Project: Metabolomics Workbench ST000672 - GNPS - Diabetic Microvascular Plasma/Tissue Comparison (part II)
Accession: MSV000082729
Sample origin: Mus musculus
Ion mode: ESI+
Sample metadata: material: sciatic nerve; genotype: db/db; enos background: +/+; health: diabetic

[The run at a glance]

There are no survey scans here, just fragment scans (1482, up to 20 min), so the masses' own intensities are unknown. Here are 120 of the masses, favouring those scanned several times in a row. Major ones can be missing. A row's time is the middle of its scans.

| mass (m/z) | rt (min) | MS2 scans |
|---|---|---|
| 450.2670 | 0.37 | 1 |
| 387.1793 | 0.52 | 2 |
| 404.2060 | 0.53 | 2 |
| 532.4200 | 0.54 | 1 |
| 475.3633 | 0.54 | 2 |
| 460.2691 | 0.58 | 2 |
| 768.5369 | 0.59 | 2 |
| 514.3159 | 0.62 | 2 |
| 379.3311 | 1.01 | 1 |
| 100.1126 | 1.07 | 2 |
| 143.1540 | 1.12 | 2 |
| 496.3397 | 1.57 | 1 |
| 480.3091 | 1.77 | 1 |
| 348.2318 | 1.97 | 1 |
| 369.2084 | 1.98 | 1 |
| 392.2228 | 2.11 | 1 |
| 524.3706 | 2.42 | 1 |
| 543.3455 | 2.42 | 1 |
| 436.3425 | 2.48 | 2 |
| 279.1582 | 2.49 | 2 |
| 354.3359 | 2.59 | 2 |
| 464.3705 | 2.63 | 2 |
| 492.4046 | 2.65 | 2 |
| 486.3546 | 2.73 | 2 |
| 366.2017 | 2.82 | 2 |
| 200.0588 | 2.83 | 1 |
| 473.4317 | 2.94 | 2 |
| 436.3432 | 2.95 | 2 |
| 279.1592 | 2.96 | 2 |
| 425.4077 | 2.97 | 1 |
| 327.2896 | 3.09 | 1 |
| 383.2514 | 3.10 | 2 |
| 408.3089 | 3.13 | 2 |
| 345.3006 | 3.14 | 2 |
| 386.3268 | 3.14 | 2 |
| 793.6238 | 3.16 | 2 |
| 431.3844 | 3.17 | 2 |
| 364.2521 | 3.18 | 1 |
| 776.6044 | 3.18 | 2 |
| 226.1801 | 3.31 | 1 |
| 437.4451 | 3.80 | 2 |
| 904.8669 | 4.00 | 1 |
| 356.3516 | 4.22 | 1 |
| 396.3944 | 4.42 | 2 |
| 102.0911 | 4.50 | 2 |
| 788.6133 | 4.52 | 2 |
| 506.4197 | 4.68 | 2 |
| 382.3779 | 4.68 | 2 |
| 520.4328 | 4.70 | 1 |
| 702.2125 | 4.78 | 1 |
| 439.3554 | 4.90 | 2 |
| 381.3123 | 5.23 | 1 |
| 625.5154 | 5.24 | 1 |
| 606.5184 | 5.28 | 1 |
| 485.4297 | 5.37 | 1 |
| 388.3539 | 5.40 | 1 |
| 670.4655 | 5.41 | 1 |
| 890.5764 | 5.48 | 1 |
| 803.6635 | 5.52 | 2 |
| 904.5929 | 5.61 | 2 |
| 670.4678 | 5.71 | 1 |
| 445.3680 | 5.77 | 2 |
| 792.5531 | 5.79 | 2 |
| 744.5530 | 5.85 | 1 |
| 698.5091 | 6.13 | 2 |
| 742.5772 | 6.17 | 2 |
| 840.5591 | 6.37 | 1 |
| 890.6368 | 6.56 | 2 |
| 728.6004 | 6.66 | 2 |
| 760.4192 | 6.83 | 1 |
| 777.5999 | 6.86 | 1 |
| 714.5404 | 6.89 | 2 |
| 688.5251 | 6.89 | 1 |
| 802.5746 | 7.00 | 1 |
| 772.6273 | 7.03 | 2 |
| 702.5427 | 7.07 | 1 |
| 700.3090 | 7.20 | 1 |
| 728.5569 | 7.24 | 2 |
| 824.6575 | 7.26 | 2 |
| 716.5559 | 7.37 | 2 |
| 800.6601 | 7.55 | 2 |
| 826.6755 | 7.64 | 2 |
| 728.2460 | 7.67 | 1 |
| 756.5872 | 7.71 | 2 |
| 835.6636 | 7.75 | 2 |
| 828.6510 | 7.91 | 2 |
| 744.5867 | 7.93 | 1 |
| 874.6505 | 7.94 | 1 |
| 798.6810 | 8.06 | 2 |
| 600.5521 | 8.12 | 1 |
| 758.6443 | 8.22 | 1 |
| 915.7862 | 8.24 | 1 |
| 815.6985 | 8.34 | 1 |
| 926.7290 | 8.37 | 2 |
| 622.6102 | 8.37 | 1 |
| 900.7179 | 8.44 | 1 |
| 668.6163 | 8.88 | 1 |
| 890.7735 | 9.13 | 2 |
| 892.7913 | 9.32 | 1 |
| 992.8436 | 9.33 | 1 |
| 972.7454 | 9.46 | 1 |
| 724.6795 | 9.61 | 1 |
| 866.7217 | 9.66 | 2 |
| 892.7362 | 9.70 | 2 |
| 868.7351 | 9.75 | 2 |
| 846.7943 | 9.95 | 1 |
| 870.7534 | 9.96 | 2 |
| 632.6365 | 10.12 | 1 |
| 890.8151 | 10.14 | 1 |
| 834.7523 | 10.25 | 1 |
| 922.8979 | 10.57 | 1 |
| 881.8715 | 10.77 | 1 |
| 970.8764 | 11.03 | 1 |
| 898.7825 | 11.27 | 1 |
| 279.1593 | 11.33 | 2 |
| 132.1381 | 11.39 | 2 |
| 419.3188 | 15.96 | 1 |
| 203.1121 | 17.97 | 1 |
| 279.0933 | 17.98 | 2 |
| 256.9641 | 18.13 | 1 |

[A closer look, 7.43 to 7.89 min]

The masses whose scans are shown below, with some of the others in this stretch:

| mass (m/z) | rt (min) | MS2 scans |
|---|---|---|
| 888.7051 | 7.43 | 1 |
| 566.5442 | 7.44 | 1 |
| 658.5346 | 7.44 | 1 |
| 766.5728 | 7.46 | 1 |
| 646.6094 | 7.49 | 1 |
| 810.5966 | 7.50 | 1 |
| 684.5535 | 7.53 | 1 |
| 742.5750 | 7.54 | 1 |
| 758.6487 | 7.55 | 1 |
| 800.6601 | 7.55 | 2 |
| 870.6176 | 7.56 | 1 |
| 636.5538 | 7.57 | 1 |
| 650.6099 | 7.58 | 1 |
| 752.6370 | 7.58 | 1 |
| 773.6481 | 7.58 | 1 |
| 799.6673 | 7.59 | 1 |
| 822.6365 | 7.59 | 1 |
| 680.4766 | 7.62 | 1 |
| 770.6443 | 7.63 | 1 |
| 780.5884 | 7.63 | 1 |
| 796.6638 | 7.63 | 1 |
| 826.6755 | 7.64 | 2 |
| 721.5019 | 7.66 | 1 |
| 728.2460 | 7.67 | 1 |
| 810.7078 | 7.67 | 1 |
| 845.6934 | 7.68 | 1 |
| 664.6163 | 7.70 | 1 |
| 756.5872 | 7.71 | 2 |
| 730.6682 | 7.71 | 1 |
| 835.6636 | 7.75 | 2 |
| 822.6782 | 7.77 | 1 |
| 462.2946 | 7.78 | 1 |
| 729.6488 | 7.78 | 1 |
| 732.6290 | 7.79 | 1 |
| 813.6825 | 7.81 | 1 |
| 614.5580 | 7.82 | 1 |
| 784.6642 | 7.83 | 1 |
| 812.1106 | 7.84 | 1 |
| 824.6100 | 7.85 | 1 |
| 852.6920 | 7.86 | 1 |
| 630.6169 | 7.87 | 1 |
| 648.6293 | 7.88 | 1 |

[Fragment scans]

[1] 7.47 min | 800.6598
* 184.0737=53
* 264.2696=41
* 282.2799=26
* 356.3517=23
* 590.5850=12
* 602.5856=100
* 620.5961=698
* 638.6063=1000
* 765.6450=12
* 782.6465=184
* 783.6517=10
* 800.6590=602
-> Likely the lipid HexCer 40:1;O3 (C46H89NO9, [M+H]+). Estimated probability 0.88.
Peak assignments: 800.6590: C46H90NO9+ precursor; 782.6465: C46H88NO8+ (loss of H2O); 638.6063: C40H80NO4+; 620.5961: C40H78NO3+; 602.5856: C40H76NO2+; 264.2696: C18H34N+

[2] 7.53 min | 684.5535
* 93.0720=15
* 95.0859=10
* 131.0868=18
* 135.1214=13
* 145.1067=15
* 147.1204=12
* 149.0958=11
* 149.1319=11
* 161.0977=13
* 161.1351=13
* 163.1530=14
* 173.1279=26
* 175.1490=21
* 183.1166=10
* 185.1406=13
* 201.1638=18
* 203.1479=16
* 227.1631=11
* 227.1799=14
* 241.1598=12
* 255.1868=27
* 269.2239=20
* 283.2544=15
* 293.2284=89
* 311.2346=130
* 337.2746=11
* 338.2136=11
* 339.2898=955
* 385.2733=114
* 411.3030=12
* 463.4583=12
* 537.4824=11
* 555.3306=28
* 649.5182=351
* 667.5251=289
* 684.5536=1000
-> [M+NH4]+ of DG 18:1_22:6, C43H70O5 (rule-based lipid annotation).
Peak assignments: 684.5536: C43H74NO5+ precursor; 649.5182: C43H69O4+ (loss of H2O + NH3); 385.2733: C25H37O3+; 339.2898: C21H39O3+; 293.2284: C22H29+

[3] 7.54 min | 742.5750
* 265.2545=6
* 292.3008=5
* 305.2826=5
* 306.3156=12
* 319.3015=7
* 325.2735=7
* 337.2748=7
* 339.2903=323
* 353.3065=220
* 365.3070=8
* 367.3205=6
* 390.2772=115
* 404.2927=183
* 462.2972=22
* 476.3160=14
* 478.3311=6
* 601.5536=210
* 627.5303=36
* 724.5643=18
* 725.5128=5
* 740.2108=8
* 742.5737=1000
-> C42H81NO7P+; most likely C42H80NO7P as [M+H]+. No structure assigned. Estimated probability 0.98. Likely class: Glycerophospholipids.
Peak assignments: 742.5737: C42H81NO7P+ precursor; 724.5643: C42H79NO6P+ (loss of H2O); 601.5536: C40H73O3+; 476.3160: C24H47NO6P+; 462.2972: C23H45NO6P+; 353.3065: C22H41O3+; 339.2903: C21H39O3+

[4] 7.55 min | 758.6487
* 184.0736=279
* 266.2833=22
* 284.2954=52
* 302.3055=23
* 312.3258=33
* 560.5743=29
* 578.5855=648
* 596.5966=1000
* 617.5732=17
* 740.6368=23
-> Likely the lipid HexCer 38:0;O2 (C44H87NO8, [M+H]+). Estimated probability 0.85.
Peak assignments: 596.5966: C38H78NO3+; 578.5855: C38H76NO2+; 284.2954: C18H38NO+

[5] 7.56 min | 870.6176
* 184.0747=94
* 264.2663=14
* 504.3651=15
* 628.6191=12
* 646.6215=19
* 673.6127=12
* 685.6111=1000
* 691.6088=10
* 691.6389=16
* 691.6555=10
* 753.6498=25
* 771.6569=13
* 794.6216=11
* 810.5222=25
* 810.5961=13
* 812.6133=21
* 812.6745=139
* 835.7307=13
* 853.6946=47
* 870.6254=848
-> Lipid: PS 42:3 (C48H88NO10P, [M+H]+). Only the total of carbons and double bonds is known.
Peak assignments: 870.6254: C48H89NO10P+ precursor; 685.6111: C45H81O4+

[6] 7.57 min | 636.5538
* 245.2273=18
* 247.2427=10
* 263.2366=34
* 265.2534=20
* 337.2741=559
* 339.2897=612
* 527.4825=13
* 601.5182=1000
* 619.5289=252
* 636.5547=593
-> Lipid: DG 18:1_18:2 (C39H70O5, [M+NH4]+).
Peak assignments: 636.5547: C39H74NO5+ precursor; 619.5289: C39H71O5+ (loss of NH3); 601.5182: C39H69O4+ (loss of H2O + NH3); 339.2897: C21H39O3+; 337.2741: C21H37O3+

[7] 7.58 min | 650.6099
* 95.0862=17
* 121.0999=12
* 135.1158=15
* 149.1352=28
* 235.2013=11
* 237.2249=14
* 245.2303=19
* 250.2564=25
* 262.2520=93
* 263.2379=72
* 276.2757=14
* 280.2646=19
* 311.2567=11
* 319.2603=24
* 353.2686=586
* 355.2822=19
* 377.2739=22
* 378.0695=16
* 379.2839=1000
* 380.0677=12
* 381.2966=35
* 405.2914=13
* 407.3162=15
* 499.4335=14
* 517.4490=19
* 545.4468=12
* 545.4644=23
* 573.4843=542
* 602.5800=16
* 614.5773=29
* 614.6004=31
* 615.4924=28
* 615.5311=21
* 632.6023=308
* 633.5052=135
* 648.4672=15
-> The ion is C41H80NO4+.

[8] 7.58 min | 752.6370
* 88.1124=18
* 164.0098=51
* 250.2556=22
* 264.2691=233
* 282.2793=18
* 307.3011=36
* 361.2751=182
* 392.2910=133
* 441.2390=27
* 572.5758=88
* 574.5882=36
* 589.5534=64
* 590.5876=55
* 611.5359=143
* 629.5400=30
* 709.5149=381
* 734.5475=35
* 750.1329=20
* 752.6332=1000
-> Ion formula probably C45H86NO7+. Another ion of the same compound would help confirm this. Estimated probability 0.77.
Peak assignments: 752.6332: C45H86NO7+ precursor; 629.5400: C37H73O7+; 590.5876: C39H76NO2+; 589.5534: C39H73O3+; 572.5758: C39H74NO+; 392.2910: C24H40O4+•; 361.2751: C23H37O3+; 307.3011: C21H39O+; 282.2793: C18H36NO+; 264.2691: C18H34N+; 88.1124: C5H14N+

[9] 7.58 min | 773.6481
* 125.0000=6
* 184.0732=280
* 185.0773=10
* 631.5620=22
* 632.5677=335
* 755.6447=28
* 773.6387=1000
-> SM 39:1;O2, C44H89N2O6P, [M+H]+; sphingomyelin by its class-specific fragments.
Peak assignments: 755.6447: C44H88N2O5P+ (loss of H2O); 184.0732: C5H15NO4P+

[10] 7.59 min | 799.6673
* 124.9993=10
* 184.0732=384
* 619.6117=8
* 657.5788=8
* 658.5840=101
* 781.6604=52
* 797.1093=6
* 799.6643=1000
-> sphingomyelin; SM 41:2;O2; C46H91N2O6P; [M+H]+.
Peak assignments: 799.6643: C46H92N2O6P+ precursor; 781.6604: C46H90N2O5P+ (loss of H2O); 184.0732: C5H15NO4P+

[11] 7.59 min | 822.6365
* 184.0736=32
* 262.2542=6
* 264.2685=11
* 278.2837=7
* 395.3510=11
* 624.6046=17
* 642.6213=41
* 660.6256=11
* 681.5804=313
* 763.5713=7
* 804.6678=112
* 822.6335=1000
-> Appears at about the same time as scan 1, and together they fit one molecule, C46H89NO9, as [M+H]+ there and [M+Na]+ here. Without that clue: Ion formula probably C48H89NO7P+. This scan alone may not settle the call. Estimated probability 0.73.
Peak assignments: 822.6335: C48H89NO7P+ precursor; 642.6213: C43H80NO2+; 184.0736: C5H15NO4P+

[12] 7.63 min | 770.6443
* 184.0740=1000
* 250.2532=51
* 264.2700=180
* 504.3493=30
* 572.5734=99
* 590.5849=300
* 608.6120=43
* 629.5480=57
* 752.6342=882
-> Losses from the precursor: H2O to 752.6342, C6H12O6 to 590.5849.

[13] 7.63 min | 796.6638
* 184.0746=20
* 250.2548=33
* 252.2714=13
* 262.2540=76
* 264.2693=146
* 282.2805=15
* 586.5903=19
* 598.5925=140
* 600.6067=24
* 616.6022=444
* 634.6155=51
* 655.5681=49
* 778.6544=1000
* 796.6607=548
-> Losses from the precursor: H2O to 778.6544, C6H12O6 to 616.6022.

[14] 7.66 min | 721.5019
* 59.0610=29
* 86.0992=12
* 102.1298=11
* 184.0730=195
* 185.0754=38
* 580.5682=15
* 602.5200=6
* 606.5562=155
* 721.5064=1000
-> Ion formula probably C44H70N2O4P+. Another ion of the same compound would help confirm this. Estimated probability 0.59.
Peak assignments: 721.5064: C44H70N2O4P+ precursor; 184.0730: C5H15NO4P+; 59.0610: C2H7N2+

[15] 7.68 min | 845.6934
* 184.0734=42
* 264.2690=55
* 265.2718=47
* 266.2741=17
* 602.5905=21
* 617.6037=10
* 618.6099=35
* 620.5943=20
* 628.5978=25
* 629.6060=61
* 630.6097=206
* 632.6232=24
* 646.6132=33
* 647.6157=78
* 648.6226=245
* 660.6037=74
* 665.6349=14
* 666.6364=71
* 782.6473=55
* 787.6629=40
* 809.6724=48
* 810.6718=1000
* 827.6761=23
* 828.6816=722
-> Ion formula probably C48H94NO10+. What was isolated is the M+1 isotope of that ion.

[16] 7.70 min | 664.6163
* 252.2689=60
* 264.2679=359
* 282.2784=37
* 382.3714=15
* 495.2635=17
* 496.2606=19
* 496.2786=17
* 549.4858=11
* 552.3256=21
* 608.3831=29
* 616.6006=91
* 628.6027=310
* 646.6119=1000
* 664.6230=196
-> A weak lead: Cer 42:2;O3, C42H81NO4, [M+H]+. Estimated probability 0.51.
Peak assignments: 664.6230: C42H82NO4+ precursor; 646.6119: C42H80NO3+ (loss of H2O); 628.6027: C42H78NO2+ (loss of 2 H2O); 616.6006: C41H78NO2+ (loss of CH4O2); 264.2679: C18H34N+; 252.2689: C17H34N+

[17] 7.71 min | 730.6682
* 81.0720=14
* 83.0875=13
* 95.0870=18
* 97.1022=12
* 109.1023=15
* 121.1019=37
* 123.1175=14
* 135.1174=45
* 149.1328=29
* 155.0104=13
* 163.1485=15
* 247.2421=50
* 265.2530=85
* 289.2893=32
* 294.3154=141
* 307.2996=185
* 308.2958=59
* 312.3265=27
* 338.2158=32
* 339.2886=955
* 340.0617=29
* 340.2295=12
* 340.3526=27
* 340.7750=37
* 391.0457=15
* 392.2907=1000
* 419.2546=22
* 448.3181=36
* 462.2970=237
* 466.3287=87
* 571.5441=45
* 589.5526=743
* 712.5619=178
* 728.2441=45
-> Formula candidates: C47H88NO4+ 0.74. If C47H88NO4+: fragment formulas: 589.5526 C39H73O3+, 571.5441 C39H71O2+, 339.2886 C21H39O3+, 308.2958 C20H38NO+, 307.2996 C21H39O+, 294.3154 C20H40N+, 265.2530 C18H33O+, 247.2421 C18H31+, 135.1174 C10H15+.

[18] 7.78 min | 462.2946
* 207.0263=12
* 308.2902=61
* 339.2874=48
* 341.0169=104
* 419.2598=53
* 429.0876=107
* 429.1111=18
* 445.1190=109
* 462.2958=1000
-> Reads as siloxane background ion. Estimated probability 0.95.

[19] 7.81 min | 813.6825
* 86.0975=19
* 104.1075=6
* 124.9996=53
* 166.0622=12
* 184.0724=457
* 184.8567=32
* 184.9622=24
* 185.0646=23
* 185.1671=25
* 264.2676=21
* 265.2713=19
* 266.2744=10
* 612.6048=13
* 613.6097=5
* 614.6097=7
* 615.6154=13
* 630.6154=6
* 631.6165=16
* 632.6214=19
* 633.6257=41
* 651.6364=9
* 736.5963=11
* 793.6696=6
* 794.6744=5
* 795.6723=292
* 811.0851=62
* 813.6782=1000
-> Level 3: SM 42:2;O2 | C47H93N2O6P | [M+H]+.
Peak assignments: 813.6782: C47H94N2O6P+ precursor; 795.6723: C47H92N2O5P+ (loss of H2O); 264.2676: C18H34N+; 184.0724: C5H15NO4P+; 124.9996: C2H6O4P+; 86.0975: C5H12N+

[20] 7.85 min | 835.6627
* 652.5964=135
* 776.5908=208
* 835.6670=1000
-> Appears at about the same time as scan 19, and the two masses fit one molecule, C47H93N2O6P, as [M+H]+ there and [M+Na]+ here. The ion is then C47H93N2NaO6P+.
Peak assignments: 835.6670: C47H93N2NaO6P+ precursor; 776.5908: C44H84NNaO6P+ (loss of C3H9N)

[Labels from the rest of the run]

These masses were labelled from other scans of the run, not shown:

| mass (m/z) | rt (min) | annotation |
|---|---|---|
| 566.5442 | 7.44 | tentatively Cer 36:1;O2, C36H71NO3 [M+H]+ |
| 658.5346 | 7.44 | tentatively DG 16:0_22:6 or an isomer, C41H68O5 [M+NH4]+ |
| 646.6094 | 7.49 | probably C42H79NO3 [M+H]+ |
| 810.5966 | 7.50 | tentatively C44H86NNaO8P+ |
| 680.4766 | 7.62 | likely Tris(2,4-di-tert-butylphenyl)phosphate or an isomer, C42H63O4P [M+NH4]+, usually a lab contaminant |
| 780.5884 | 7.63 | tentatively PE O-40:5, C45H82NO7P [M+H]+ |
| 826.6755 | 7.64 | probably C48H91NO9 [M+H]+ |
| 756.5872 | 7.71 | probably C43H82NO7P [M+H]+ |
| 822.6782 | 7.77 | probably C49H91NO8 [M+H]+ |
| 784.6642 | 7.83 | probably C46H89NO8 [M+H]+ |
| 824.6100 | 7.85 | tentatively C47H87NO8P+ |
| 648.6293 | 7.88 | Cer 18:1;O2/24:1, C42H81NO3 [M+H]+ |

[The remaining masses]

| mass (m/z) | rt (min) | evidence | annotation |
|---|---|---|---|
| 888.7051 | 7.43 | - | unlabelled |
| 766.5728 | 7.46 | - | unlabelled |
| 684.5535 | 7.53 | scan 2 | DG 18:1_22:6, C43H70O5 [M+NH4]+ |
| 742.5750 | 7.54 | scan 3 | probably C42H80NO7P [M+H]+ |
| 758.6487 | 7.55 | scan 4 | likely HexCer 38:0;O2, C44H87NO8 [M+H]+ |
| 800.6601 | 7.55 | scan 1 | likely HexCer 40:1;O3, C46H89NO9 [M+H]+ |
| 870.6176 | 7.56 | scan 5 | PS 42:3, C48H88NO10P [M+H]+ |
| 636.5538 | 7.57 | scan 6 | DG 18:1_18:2, C39H70O5 [M+NH4]+ |
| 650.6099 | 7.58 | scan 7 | probably C41H80NO4+ |
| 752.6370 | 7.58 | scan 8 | tentatively C45H86NO7+ |
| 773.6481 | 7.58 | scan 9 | SM 39:1;O2, C44H89N2O6P [M+H]+ |
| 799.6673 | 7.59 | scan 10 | SM 41:2;O2, C46H91N2O6P [M+H]+ |
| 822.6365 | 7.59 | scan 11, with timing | tentatively C48H89NO7P+, though it may just be [M+Na]+ of the molecule that gives 800.6601 (likely HexCer 40:1;O3) |
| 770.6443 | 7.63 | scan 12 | unlabelled |
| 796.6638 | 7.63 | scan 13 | unlabelled |
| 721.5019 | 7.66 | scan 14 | tentatively C44H70N2O4P+ |
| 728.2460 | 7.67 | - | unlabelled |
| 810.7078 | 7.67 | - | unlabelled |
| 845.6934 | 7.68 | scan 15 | perhaps an isotope peak of C48H94NO10+ |
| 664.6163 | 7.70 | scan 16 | tentatively Cer 42:2;O3, C42H81NO4 [M+H]+ |
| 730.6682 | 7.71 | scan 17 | unlabelled |
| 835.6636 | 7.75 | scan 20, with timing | probably [M+Na]+ of the molecule that gives 813.6825 (SM 42:2;O2) |
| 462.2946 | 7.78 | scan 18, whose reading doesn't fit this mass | unlabelled |
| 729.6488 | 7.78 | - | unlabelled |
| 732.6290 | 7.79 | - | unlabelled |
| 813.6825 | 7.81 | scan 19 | SM 42:2;O2, C47H93N2O6P [M+H]+ |
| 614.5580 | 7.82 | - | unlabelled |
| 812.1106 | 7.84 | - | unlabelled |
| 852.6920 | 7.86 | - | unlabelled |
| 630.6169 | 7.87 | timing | probably [M+H-H2O]+ of the molecule that gives 648.6293 (Cer 18:1;O2/24:1) |

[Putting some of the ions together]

- At 7.81 min, 2 masses probably come from one molecule, SM 42:2;O2 (C47H93N2O6P): 813.6825 [M+H]+ and 835.6636 [M+Na]+.
- At 7.88 min, 2 masses probably come from one molecule, Cer 18:1;O2/24:1 (C42H81NO3): 648.6293 [M+H]+ and 630.6169 [M+H-H2O]+.